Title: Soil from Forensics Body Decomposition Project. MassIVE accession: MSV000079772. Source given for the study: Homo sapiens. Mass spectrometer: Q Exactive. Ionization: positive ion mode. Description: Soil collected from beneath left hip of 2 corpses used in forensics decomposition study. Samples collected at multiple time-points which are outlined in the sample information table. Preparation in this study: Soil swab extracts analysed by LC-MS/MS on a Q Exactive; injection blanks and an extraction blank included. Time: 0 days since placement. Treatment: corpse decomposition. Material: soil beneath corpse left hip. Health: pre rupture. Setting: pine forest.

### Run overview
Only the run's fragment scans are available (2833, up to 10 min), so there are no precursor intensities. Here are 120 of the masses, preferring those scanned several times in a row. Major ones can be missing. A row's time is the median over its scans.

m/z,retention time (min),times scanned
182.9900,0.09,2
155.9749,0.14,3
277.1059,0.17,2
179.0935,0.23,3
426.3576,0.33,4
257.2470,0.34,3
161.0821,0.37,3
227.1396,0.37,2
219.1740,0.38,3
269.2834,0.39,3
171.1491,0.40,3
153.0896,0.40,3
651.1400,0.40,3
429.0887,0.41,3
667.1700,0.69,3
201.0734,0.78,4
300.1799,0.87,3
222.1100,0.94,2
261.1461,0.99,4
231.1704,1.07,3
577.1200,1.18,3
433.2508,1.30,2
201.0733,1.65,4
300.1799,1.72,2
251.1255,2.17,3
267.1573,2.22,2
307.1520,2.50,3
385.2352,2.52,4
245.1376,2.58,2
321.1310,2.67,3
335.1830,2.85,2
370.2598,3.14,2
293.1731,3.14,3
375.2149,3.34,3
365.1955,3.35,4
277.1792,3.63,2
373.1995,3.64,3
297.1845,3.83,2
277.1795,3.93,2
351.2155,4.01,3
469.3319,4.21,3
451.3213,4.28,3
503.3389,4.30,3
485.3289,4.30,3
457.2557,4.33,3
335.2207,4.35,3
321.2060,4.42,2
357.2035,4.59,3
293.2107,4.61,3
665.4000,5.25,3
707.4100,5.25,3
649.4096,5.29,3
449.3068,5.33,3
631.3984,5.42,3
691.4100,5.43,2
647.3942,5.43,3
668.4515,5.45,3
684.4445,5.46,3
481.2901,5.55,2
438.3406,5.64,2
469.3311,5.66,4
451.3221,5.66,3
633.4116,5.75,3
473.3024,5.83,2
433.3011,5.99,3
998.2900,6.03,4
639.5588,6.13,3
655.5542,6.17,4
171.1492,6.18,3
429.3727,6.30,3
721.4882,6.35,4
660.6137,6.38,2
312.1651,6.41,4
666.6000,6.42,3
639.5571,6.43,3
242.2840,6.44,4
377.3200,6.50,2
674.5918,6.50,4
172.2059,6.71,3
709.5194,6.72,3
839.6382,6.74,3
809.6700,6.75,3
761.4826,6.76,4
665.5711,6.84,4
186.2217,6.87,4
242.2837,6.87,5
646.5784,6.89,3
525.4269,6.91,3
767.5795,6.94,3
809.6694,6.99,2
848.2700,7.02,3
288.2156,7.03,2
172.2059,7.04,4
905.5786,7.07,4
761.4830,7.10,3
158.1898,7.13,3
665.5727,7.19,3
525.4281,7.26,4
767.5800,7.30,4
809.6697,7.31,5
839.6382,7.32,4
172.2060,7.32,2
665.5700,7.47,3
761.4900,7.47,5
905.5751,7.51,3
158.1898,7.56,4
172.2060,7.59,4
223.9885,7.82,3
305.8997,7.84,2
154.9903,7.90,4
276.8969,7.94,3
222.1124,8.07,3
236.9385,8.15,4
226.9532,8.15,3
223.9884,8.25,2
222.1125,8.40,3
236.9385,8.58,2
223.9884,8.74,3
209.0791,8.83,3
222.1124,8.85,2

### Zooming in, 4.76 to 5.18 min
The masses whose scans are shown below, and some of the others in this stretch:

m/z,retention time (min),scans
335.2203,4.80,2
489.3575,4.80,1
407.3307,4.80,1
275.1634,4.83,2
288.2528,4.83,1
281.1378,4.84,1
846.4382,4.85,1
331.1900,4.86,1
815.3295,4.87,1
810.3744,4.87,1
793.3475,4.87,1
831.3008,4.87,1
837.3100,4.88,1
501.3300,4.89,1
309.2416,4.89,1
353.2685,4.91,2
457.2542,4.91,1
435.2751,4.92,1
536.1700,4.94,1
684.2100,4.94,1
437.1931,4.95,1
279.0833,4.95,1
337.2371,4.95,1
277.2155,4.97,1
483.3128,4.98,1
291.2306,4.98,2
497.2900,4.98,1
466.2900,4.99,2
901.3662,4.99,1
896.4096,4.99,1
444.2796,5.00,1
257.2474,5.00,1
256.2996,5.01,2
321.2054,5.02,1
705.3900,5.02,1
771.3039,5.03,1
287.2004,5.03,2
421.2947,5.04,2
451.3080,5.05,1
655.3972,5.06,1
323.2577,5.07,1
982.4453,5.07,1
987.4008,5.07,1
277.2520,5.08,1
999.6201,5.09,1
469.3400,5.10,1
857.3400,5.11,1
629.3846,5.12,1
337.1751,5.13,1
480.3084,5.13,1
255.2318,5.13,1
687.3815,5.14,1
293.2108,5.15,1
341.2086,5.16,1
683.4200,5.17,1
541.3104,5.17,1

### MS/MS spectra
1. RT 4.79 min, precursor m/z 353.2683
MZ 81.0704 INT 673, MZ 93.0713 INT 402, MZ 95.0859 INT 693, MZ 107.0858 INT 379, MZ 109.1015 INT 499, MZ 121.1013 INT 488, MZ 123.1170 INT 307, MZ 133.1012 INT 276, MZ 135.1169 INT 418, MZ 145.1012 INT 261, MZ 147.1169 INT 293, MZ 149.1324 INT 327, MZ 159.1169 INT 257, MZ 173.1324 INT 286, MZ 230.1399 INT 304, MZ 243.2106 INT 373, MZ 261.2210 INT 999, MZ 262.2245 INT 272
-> Composition C21H37O4+; not identified further.
Peak assignments:
m/z 261.2210 C18H29O+ (loss of C3H8O3)
m/z 243.2106 C18H27+
m/z 173.1324 C13H17+
m/z 159.1169 C12H15+
m/z 149.1324 C11H17+
m/z 147.1169 C11H15+
m/z 145.1012 C11H13+
m/z 135.1169 C10H15+
m/z 123.1170 C9H15+
m/z 109.1015 C8H13+
m/z 107.0858 C8H11+
m/z 95.0859 C7H11+
m/z 81.0704 C6H9+

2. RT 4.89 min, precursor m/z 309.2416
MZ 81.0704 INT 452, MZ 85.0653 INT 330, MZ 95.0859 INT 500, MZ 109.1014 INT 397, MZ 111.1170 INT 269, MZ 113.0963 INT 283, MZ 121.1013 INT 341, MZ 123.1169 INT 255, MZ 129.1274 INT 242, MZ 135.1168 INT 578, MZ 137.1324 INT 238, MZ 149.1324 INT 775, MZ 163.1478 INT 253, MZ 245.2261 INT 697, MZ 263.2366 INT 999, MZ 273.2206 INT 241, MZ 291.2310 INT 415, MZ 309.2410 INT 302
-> Composition C19H33O3+; not identified further.
Peak assignments:
m/z 309.2410 precursor
m/z 291.2310 C19H31O2+ (loss of H2O)
m/z 273.2206 C19H29O+ (loss of 2 H2O)
m/z 263.2366 C18H31O+ (loss of CH2O2)
m/z 245.2261 C18H29+ (loss of CH2O2 + H2O)
m/z 163.1478 C12H19+ (loss of C7H14O3)
m/z 149.1324 C11H17+ (loss of C8H16O3)
m/z 137.1324 C10H17+ (loss of C9H16O3)
m/z 135.1168 C10H15+ (loss of C9H18O3)
m/z 129.1274 C8H17O+ (loss of C11H16O2)
m/z 123.1169 C9H15+ (loss of C10H18O3)
m/z 113.0963 C7H13O+ (loss of C12H20O2)
m/z 111.1170 C8H15+ (loss of C11H18O3)
m/z 109.1014 C8H13+
m/z 95.0859 C7H11+
m/z 85.0653 C5H9O+
m/z 81.0704 C6H9+

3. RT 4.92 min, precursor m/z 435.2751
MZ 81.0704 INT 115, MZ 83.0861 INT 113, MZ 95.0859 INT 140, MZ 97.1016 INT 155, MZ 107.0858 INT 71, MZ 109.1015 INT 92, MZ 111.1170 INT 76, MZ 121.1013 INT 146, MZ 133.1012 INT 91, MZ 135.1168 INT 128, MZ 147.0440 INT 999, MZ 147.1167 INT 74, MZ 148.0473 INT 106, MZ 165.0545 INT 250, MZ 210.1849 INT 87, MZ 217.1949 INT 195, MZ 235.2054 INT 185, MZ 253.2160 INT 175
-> C25H39O6+; most likely C25H38O6 as [M+H]+. No structure assigned.
Peak assignments:
m/z 253.2160 C16H29O2+ (loss of C9H10O4)
m/z 235.2054 C16H27O+
m/z 217.1949 C16H25+
m/z 165.0545 C9H9O3+
m/z 147.1167 C11H15+
m/z 147.0440 C9H7O2+
m/z 135.1168 C10H15+
m/z 111.1170 C8H15+
m/z 109.1015 C8H13+
m/z 107.0858 C8H11+
m/z 97.1016 C7H13+
m/z 95.0859 C7H11+
m/z 83.0861 C6H11+
m/z 81.0704 C6H9+

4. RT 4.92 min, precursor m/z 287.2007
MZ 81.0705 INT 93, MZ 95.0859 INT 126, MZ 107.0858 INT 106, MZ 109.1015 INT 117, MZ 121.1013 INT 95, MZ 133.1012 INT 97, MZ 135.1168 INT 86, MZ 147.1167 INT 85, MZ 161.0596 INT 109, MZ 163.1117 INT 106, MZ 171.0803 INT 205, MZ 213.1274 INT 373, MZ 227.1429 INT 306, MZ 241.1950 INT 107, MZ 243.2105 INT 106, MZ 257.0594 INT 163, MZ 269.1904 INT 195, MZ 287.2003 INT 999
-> Composition C19H27O2+; not identified further.
Peak assignments:
m/z 287.2003 precursor
m/z 269.1904 C19H25O+ (loss of H2O)
m/z 243.2105 C18H27+ (loss of CO2)
m/z 241.1950 C18H25+ (loss of CH2O2)
m/z 227.1429 C16H19O+ (loss of C3H8O)
m/z 213.1274 C15H17O+ (loss of C4H10O)
m/z 171.0803 C12H11O+ (loss of C7H16O)
m/z 163.1117 C11H15O+ (loss of C8H12O)
m/z 161.0596 C10H9O2+ (loss of C9H18)
m/z 147.1167 C11H15+ (loss of C8H12O2)
m/z 135.1168 C10H15+ (loss of C9H12O2)
m/z 109.1015 C8H13+ (loss of C11H14O2)
m/z 107.0858 C8H11+ (loss of C11H16O2)
m/z 95.0859 C7H11+ (loss of C12H16O2)
m/z 81.0705 C6H9+

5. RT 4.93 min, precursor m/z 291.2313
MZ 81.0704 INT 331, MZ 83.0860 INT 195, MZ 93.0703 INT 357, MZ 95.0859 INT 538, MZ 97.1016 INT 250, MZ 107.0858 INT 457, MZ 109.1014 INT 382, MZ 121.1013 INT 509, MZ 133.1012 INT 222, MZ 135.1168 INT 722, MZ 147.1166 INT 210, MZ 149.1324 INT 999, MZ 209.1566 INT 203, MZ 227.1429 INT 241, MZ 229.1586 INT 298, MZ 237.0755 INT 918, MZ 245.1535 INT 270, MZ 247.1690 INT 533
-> Low-mass fragments fit 149.1324 C11H17+, 147.1166 C11H15+, 135.1168 C10H15+, 109.1014 C8H13+, 107.0858 C8H11+, 97.1016 C7H13+, 95.0859 C7H11+, 93.0703 C7H9+, 83.0860 C6H11+, 81.0704 C6H9+.

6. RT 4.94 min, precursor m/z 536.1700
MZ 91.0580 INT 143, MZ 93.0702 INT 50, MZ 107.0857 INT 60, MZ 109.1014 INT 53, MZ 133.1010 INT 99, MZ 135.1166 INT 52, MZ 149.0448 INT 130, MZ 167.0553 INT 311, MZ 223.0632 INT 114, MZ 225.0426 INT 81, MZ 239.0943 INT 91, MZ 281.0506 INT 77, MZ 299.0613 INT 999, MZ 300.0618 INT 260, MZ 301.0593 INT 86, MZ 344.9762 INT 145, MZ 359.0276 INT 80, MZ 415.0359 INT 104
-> Likely siloxane background ion.

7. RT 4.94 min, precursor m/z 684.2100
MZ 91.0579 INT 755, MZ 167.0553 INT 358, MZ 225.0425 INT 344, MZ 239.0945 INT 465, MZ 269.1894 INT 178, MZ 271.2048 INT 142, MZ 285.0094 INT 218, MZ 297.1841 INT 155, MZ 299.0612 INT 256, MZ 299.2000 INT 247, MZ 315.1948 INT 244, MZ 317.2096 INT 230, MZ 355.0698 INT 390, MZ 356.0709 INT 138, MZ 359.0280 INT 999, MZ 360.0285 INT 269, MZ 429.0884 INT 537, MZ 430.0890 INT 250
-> No confident match or formula.

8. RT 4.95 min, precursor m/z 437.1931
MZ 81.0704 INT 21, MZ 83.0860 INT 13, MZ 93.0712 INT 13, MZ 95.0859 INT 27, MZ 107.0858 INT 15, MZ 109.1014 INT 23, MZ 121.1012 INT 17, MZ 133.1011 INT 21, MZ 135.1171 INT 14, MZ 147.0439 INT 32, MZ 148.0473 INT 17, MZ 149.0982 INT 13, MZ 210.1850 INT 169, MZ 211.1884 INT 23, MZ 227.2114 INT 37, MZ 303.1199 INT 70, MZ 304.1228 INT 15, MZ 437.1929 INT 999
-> Best ion formula, uncertain: C24H30NaO6+. A better scan would help confirm this.

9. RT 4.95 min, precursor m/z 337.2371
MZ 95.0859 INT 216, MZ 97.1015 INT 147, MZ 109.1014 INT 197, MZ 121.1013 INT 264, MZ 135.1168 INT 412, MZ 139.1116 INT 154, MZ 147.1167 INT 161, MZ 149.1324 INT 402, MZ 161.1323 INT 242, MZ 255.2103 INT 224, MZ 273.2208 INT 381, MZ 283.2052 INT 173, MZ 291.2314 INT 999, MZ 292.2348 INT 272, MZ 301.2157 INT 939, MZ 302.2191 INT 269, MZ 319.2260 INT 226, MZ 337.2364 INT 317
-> C20H33O4+; most likely C20H32O4 as [M+H]+. No structure assigned.
Peak assignments:
m/z 337.2364 precursor
m/z 319.2260 C20H31O3+ (loss of H2O)
m/z 301.2157 C20H29O2+ (loss of 2 H2O)
m/z 291.2314 C19H31O2+ (loss of CH2O2)
m/z 283.2052 C20H27O+ (loss of 3 H2O)
m/z 273.2208 C19H29O+ (loss of CH2O2 + H2O)
m/z 255.2103 C19H27+
m/z 161.1323 C12H17+ (loss of C8H16O4)
m/z 149.1324 C11H17+ (loss of C9H16O4)
m/z 147.1167 C11H15+ (loss of C9H18O4)
m/z 139.1116 C9H15O+ (loss of C11H18O3)
m/z 135.1168 C10H15+
m/z 109.1014 C8H13+
m/z 97.1015 C7H13+
m/z 95.0859 C7H11+

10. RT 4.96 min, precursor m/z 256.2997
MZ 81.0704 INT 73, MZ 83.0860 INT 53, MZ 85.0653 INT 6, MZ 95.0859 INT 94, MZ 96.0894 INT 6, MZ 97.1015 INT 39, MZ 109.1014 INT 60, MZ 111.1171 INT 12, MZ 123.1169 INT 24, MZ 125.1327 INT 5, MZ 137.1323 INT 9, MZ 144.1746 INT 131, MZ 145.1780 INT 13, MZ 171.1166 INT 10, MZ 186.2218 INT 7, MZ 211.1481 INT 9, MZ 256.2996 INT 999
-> Composition C17H38N+; not identified further.

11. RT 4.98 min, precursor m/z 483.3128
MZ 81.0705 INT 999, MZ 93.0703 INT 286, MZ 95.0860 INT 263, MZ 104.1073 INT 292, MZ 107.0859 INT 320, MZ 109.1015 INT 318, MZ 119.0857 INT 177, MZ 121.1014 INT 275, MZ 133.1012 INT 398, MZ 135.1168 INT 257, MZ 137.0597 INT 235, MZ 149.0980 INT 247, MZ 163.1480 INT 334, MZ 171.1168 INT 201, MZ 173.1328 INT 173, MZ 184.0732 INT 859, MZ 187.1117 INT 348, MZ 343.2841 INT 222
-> Low-mass fragments fit 173.1328 C13H17+, 171.1168 C13H15+, 163.1480 C12H19+, 135.1168 C10H15+, 119.0857 C9H11+, 109.1015 C8H13+, 107.0859 C8H11+, 104.1073 C5H14NO+, 95.0860 C7H11+, 93.0703 C7H9+, 81.0705 C6H9+. Possible markers: 104.1073 (choline).

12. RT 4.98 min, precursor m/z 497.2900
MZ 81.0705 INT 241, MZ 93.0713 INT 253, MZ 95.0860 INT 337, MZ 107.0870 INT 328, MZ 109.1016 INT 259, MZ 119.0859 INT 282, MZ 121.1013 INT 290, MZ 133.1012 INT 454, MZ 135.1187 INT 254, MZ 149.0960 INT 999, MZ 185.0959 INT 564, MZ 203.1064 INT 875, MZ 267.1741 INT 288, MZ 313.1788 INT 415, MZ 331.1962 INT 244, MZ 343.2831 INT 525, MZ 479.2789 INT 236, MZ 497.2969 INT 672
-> Losses from the precursor: H2O to 479.2789. Low-mass fragments fit 119.0859 C9H11+, 109.1016 C8H13+, 95.0860 C7H11+, 81.0705 C6H9+.

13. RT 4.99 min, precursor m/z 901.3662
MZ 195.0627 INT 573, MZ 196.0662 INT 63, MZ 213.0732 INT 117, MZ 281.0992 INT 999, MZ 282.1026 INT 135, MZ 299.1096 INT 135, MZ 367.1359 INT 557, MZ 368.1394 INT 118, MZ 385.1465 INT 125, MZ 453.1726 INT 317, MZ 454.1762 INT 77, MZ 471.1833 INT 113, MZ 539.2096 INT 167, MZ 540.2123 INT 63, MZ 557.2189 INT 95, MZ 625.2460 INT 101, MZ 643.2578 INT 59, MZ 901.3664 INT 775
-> [M+Na]+ of C40H62O21, probably CC(O)CC(=O)OC(C)CC(=O)OC(C)CC(=O)OC(C)CC(=O)OC(C)CC(=O)OC(C)CC(=O)OC(C)CC(=O)OC(C)CC(=O)OC(C)CC(=O)OC(C)CC(=O)O. Class: Carboxylic acids and derivatives.
Structure candidates for C40H62O21 [M+Na]+, most likely first:
0.76 CC(O)CC(=O)OC(C)CC(=O)OC(C)CC(=O)OC(C)CC(=O)OC(C)CC(=O)OC(C)CC(=O)OC(C)CC(=O)OC(C)CC(=O)OC(C)CC(=O)OC(C)CC(=O)O
0.24 none of these
Peak assignments:
m/z 901.3664 precursor
m/z 625.2460 C28H42NaO14+
m/z 557.2189 C24H38NaO13+
m/z 539.2096 C24H36NaO12+
m/z 471.1833 C20H32NaO11+
m/z 453.1726 C20H30NaO10+
m/z 385.1465 C16H26NaO9+
m/z 367.1359 C16H24NaO8+
m/z 299.1096 C12H20NaO7+
m/z 281.0992 C12H18NaO6+
m/z 213.0732 C8H14NaO5+
m/z 195.0627 C8H12NaO4+

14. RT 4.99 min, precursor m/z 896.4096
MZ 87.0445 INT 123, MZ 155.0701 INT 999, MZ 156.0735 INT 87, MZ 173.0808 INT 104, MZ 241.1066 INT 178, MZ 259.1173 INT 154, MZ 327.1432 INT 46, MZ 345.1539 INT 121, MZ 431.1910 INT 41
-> Elutes with scan 13, and together they fit one molecule, C40H62O21, as [M+Na]+ there and [M+NH4]+ here. [M+NH4]+ of C40H62O21, probably CC(O)CC(=O)OC(C)CC(=O)OC(C)CC(=O)OC(C)CC(=O)OC(C)CC(=O)OC(C)CC(=O)OC(C)CC(=O)OC(C)CC(=O)OC(C)CC(=O)OC(C)CC(=O)O.
Structure candidates for C40H62O21 [M+NH4]+, most likely first:
0.71 CC(O)CC(=O)OC(C)CC(=O)OC(C)CC(=O)OC(C)CC(=O)OC(C)CC(=O)OC(C)CC(=O)OC(C)CC(=O)OC(C)CC(=O)OC(C)CC(=O)OC(C)CC(=O)O
0.29 none of these
Peak assignments:
m/z 431.1910 C20H31O10+
m/z 345.1539 C16H25O8+
m/z 327.1432 C16H23O7+
m/z 259.1173 C12H19O6+
m/z 241.1066 C12H17O5+
m/z 173.0808 C8H13O4+
m/z 155.0701 C8H11O3+
m/z 87.0445 C4H7O2+

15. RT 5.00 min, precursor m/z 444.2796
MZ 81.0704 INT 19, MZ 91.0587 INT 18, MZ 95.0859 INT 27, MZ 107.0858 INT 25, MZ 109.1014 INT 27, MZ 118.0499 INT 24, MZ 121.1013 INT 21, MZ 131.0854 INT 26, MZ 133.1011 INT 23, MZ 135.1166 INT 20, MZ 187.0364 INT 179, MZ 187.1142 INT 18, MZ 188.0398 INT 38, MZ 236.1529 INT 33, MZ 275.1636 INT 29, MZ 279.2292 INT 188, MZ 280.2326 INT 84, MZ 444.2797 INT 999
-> C25H40NaO5+; most likely C25H40O5 as [M+Na]+. No structure assigned. What was isolated is the M+1 isotope of that ion.

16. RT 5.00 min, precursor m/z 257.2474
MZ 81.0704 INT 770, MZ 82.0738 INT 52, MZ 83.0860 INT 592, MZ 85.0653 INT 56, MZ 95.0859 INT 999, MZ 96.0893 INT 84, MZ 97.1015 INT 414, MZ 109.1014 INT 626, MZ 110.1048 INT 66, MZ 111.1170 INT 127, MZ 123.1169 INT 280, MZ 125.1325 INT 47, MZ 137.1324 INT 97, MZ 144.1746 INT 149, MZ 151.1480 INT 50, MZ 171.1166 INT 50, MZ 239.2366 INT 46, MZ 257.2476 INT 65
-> C16H33O2+; most likely C16H32O2 as [M+H]+. No structure assigned.
Peak assignments:
m/z 257.2476 precursor
m/z 239.2366 C16H31O+ (loss of H2O)
m/z 137.1324 C10H17+
m/z 125.1325 C9H17+ (loss of C7H16O2)
m/z 123.1169 C9H15+
m/z 111.1170 C8H15+ (loss of C8H18O2)
m/z 109.1014 C8H13+
m/z 97.1015 C7H13+ (loss of C9H20O2)
m/z 95.0859 C7H11+
m/z 85.0653 C5H9O+ (loss of C11H24O)
m/z 83.0860 C6H11+ (loss of C10H22O2)
m/z 81.0704 C6H9+

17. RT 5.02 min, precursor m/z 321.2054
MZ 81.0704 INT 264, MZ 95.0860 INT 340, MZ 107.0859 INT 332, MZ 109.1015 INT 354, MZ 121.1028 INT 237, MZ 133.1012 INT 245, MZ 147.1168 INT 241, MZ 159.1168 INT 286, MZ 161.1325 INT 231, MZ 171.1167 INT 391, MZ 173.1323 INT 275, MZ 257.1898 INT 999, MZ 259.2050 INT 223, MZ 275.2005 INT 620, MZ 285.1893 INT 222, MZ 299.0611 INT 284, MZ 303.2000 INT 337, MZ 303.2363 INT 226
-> C19H29O4+; most likely C19H28O4 as [M+H]+. No structure assigned.
Peak assignments:
m/z 275.2005 C18H27O2+ (loss of CH2O2)
m/z 259.2050 C18H27O+ (loss of CH2O3)
m/z 257.1898 C18H25O+ (loss of CH2O2 + H2O)
m/z 173.1323 C13H17+ (loss of C6H12O4)
m/z 171.1167 C13H15+ (loss of C6H14O4)
m/z 161.1325 C12H17+ (loss of C7H12O4)
m/z 159.1168 C12H15+ (loss of C7H14O4)
m/z 147.1168 C11H15+ (loss of C8H14O4)
m/z 109.1015 C8H13+
m/z 107.0859 C8H11+
m/z 95.0860 C7H11+
m/z 81.0704 C6H9+

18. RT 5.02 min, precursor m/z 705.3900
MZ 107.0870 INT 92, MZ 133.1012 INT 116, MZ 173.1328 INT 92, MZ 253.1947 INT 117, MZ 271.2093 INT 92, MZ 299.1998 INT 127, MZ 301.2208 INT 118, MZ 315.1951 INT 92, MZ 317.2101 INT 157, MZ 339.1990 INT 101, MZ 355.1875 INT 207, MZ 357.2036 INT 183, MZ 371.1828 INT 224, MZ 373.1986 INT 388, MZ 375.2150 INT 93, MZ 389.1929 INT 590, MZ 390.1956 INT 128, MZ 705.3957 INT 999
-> Low-mass fragments fit 173.1328 C13H17+.

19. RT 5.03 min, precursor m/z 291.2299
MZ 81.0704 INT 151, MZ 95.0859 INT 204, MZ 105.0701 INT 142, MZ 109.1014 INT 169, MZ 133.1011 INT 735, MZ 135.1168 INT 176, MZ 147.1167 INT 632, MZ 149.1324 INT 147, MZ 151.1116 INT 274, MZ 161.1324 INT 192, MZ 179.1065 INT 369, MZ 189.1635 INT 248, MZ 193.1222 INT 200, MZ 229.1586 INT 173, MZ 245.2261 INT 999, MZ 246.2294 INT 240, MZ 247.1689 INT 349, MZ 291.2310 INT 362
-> Composition C19H31O2+; not identified further.
Peak assignments:
m/z 291.2310 precursor
m/z 247.1689 C16H23O2+ (loss of C3H8)
m/z 245.2261 C18H29+ (loss of CH2O2)
m/z 229.1586 C16H21O+
m/z 193.1222 C12H17O2+ (loss of C7H14)
m/z 189.1635 C14H21+ (loss of C5H10O2)
m/z 179.1065 C11H15O2+ (loss of C8H16)
m/z 161.1324 C12H17+ (loss of C7H14O2)
m/z 151.1116 C10H15O+ (loss of C9H16O)
m/z 149.1324 C11H17+ (loss of C8H14O2)
m/z 147.1167 C11H15+ (loss of C8H16O2)
m/z 135.1168 C10H15+ (loss of C9H16O2)
m/z 109.1014 C8H13+ (loss of C11H18O2)
m/z 105.0701 C8H9+ (loss of C11H22O2)
m/z 95.0859 C7H11+ (loss of C12H20O2)
m/z 81.0704 C6H9+

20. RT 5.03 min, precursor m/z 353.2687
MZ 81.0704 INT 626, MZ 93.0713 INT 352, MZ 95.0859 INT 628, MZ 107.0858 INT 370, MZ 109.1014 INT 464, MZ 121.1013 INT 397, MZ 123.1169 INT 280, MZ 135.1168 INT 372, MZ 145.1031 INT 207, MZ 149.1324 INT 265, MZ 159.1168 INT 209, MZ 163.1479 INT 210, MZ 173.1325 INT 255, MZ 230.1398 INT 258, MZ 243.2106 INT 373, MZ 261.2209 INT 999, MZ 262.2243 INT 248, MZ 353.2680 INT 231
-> A weak lead: MG 18:3, C21H36O4, [M+H]+.
Peak assignments:
m/z 353.2680 precursor
m/z 261.2209 C18H29O+ (loss of C3H8O3)
m/z 243.2106 C18H27+
m/z 173.1325 C13H17+
m/z 163.1479 C12H19+ (loss of C9H18O4)
m/z 159.1168 C12H15+
m/z 149.1324 C11H17+
m/z 135.1168 C10H15+
m/z 123.1169 C9H15+
m/z 109.1014 C8H13+
m/z 107.0858 C8H11+
m/z 95.0859 C7H11+
m/z 81.0704 C6H9+

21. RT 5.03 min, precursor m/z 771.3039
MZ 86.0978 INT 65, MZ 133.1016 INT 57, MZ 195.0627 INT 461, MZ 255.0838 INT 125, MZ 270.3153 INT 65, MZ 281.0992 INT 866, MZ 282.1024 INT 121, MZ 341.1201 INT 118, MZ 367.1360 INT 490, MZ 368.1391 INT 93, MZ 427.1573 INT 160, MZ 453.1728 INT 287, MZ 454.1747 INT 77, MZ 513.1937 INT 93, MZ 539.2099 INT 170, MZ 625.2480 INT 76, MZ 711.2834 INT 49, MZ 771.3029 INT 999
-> Unassigned.

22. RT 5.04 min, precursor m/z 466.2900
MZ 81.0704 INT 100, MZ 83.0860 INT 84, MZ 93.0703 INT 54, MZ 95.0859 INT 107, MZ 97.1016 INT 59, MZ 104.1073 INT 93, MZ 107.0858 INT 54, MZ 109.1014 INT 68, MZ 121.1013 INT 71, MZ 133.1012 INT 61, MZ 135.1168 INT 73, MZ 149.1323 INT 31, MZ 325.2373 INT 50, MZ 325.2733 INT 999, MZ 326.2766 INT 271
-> LPE 17:1, C22H44NO7P, [M+H]+; lysophosphatidylethanolamine by its class-specific fragments.
Peak assignments:
m/z 325.2733 C20H37O3+ (loss of C2H8NO4P)
m/z 325.2373 C19H33O4+
m/z 135.1168 C10H15+
m/z 109.1014 C8H13+
m/z 107.0858 C8H11+
m/z 97.1016 C7H13+
m/z 95.0859 C7H11+
m/z 93.0703 C7H9+
m/z 83.0860 C6H11+
m/z 81.0704 C6H9+

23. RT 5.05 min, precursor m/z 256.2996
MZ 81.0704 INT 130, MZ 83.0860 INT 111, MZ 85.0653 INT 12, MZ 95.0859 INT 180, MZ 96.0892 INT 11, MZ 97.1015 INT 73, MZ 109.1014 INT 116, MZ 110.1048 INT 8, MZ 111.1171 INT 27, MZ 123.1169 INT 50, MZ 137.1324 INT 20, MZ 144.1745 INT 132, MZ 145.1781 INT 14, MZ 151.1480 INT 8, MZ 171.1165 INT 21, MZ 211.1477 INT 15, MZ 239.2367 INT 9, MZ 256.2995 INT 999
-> Composition C17H38N+; not identified further.

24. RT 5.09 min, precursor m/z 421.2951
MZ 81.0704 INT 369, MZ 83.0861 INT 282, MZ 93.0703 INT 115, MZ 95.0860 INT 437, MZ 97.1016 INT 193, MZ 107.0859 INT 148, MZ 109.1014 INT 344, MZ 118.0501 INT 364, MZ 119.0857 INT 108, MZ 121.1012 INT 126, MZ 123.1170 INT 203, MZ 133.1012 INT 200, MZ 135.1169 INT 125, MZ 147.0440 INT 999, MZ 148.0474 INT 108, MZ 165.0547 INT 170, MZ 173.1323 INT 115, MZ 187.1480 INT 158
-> C25H41O5+; most likely C25H40O5 as [M+H]+. No structure assigned.
Peak assignments:
m/z 187.1480 C14H19+
m/z 173.1323 C13H17+
m/z 165.0547 C9H9O3+
m/z 147.0440 C9H7O2+
m/z 135.1169 C10H15+
m/z 123.1170 C9H15+
m/z 119.0857 C9H11+
m/z 109.1014 C8H13+
m/z 107.0859 C8H11+
m/z 97.1016 C7H13+
m/z 95.0860 C7H11+
m/z 93.0703 C7H9+
m/z 83.0861 C6H11+
m/z 81.0704 C6H9+

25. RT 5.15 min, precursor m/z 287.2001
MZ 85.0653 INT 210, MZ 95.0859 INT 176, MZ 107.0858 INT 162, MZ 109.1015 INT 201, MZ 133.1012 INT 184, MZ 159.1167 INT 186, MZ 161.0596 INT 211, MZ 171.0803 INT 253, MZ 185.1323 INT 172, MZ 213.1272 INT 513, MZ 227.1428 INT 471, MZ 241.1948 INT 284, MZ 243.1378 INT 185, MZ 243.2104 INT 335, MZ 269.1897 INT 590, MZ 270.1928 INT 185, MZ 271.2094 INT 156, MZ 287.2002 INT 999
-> Composition C19H27O2+; not identified further.
Peak assignments:
m/z 287.2002 precursor
m/z 269.1897 C19H25O+ (loss of H2O)
m/z 243.2104 C18H27+ (loss of CO2)
m/z 243.1378 C16H19O2+ (loss of C3H8)
m/z 241.1948 C18H25+ (loss of CH2O2)
m/z 227.1428 C16H19O+ (loss of C3H8O)
m/z 213.1272 C15H17O+ (loss of C4H10O)
m/z 185.1323 C14H17+ (loss of C5H10O2)
m/z 171.0803 C12H11O+ (loss of C7H16O)
m/z 161.0596 C10H9O2+ (loss of C9H18)
m/z 159.1167 C12H15+ (loss of C7H12O2)
m/z 109.1015 C8H13+ (loss of C11H14O2)
m/z 107.0858 C8H11+ (loss of C11H16O2)
m/z 95.0859 C7H11+ (loss of C12H16O2)
m/z 85.0653 C5H9O+

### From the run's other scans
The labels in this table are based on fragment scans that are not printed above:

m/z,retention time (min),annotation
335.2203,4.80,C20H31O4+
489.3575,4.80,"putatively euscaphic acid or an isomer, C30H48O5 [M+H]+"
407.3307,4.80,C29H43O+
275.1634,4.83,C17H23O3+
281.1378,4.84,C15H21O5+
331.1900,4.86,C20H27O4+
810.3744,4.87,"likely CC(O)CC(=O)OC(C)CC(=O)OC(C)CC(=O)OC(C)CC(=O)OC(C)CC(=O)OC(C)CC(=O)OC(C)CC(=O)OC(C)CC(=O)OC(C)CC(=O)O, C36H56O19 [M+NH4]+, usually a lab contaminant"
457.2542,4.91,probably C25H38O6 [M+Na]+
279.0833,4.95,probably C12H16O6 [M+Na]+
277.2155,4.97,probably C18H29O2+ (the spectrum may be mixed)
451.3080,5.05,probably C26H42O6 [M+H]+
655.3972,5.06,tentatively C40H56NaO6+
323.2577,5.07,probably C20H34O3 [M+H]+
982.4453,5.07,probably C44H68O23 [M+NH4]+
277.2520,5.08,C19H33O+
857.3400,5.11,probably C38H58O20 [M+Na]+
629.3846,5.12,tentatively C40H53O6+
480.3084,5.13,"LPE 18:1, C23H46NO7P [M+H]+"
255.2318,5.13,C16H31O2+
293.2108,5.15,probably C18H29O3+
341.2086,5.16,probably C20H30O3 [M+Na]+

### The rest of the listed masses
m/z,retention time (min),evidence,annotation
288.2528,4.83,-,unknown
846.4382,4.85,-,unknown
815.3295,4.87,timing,"probably [M+Na]+ of the molecule that gives 810.3744 (C36H56O19), usually a lab contaminant"
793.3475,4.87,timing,"probably [M+H]+ of the molecule that gives 810.3744 (C36H56O19), usually a lab contaminant"
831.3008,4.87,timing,"probably [M+K]+ of the molecule that gives 810.3744 (C36H56O19), usually a lab contaminant"
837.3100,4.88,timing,"probably [M+2Na-H]+ of the molecule that gives 810.3744 (C36H56O19), usually a lab contaminant"
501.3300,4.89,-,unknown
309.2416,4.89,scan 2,C19H33O3+
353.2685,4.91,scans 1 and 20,"tentatively MG 18:3, C21H36O4 [M+H]+"
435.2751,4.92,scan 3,probably C25H38O6 [M+H]+
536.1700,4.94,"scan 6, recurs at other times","probably a siloxane background ion (perhaps background, or a peak's tail)"
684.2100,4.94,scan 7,unknown
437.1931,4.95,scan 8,tentatively C24H30NaO6+
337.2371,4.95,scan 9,probably C20H32O4 [M+H]+
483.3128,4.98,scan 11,unknown
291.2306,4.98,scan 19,C19H31O2+
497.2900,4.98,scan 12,unknown
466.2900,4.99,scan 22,"LPE 17:1, C22H44NO7P [M+H]+"
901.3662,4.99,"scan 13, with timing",probably [M+Na]+ of the molecule that gives 896.4096 (C40H62O21)
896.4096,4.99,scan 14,"likely CC(O)CC(=O)OC(C)CC(=O)OC(C)CC(=O)OC(C)CC(=O)OC(C)CC(=O)OC(C)CC(=O)OC(C)CC(=O)OC(C)CC(=O)OC(C)CC(=O)OC(C)CC(=O)O, C40H62O21 [M+NH4]+"
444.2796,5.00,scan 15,perhaps an isotope peak of C25H40NaO5+
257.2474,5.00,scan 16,probably C16H32O2 [M+H]+
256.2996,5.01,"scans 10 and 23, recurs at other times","probably C17H38N+ (perhaps background, or a peak's tail)"
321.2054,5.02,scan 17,probably C19H28O4 [M+H]+
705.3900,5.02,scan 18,unknown
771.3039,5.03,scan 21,unknown
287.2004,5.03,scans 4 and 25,C19H27O2+
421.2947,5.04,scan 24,probably C25H40O5 [M+H]+
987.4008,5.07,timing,probably [M+Na]+ of the molecule that gives 982.4453 (C44H68O23)
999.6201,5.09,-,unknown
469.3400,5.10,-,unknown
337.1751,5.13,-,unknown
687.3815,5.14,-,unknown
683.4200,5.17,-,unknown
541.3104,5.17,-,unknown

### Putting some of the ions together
- At 4.87 min, 5 masses probably come from one molecule, likely CC(O)CC(=O)OC(C)CC(=O)OC(C)CC(=O)OC(C)CC(=O)OC(C)CC(=O)OC(C)CC(=O)OC(C)CC(=O)OC(C)CC(=O)OC(C)CC(=O)O (C36H56O19), usually a lab contaminant: 810.3744 [M+NH4]+, 793.3475 [M+H]+, 815.3295 [M+Na]+, 831.3008 [M+K]+ and 837.3100 [M+2Na-H]+.
- At 4.99 min, 2 masses probably come from one molecule, likely CC(O)CC(=O)OC(C)CC(=O)OC(C)CC(=O)OC(C)CC(=O)OC(C)CC(=O)OC(C)CC(=O)OC(C)CC(=O)OC(C)CC(=O)OC(C)CC(=O)OC(C)CC(=O)O (C40H62O21): 896.4096 [M+NH4]+ and 901.3662 [M+Na]+.
- At 5.07 min, 2 masses probably come from one molecule, C44H68O23: 982.4453 [M+NH4]+ and 987.4008 [M+Na]+.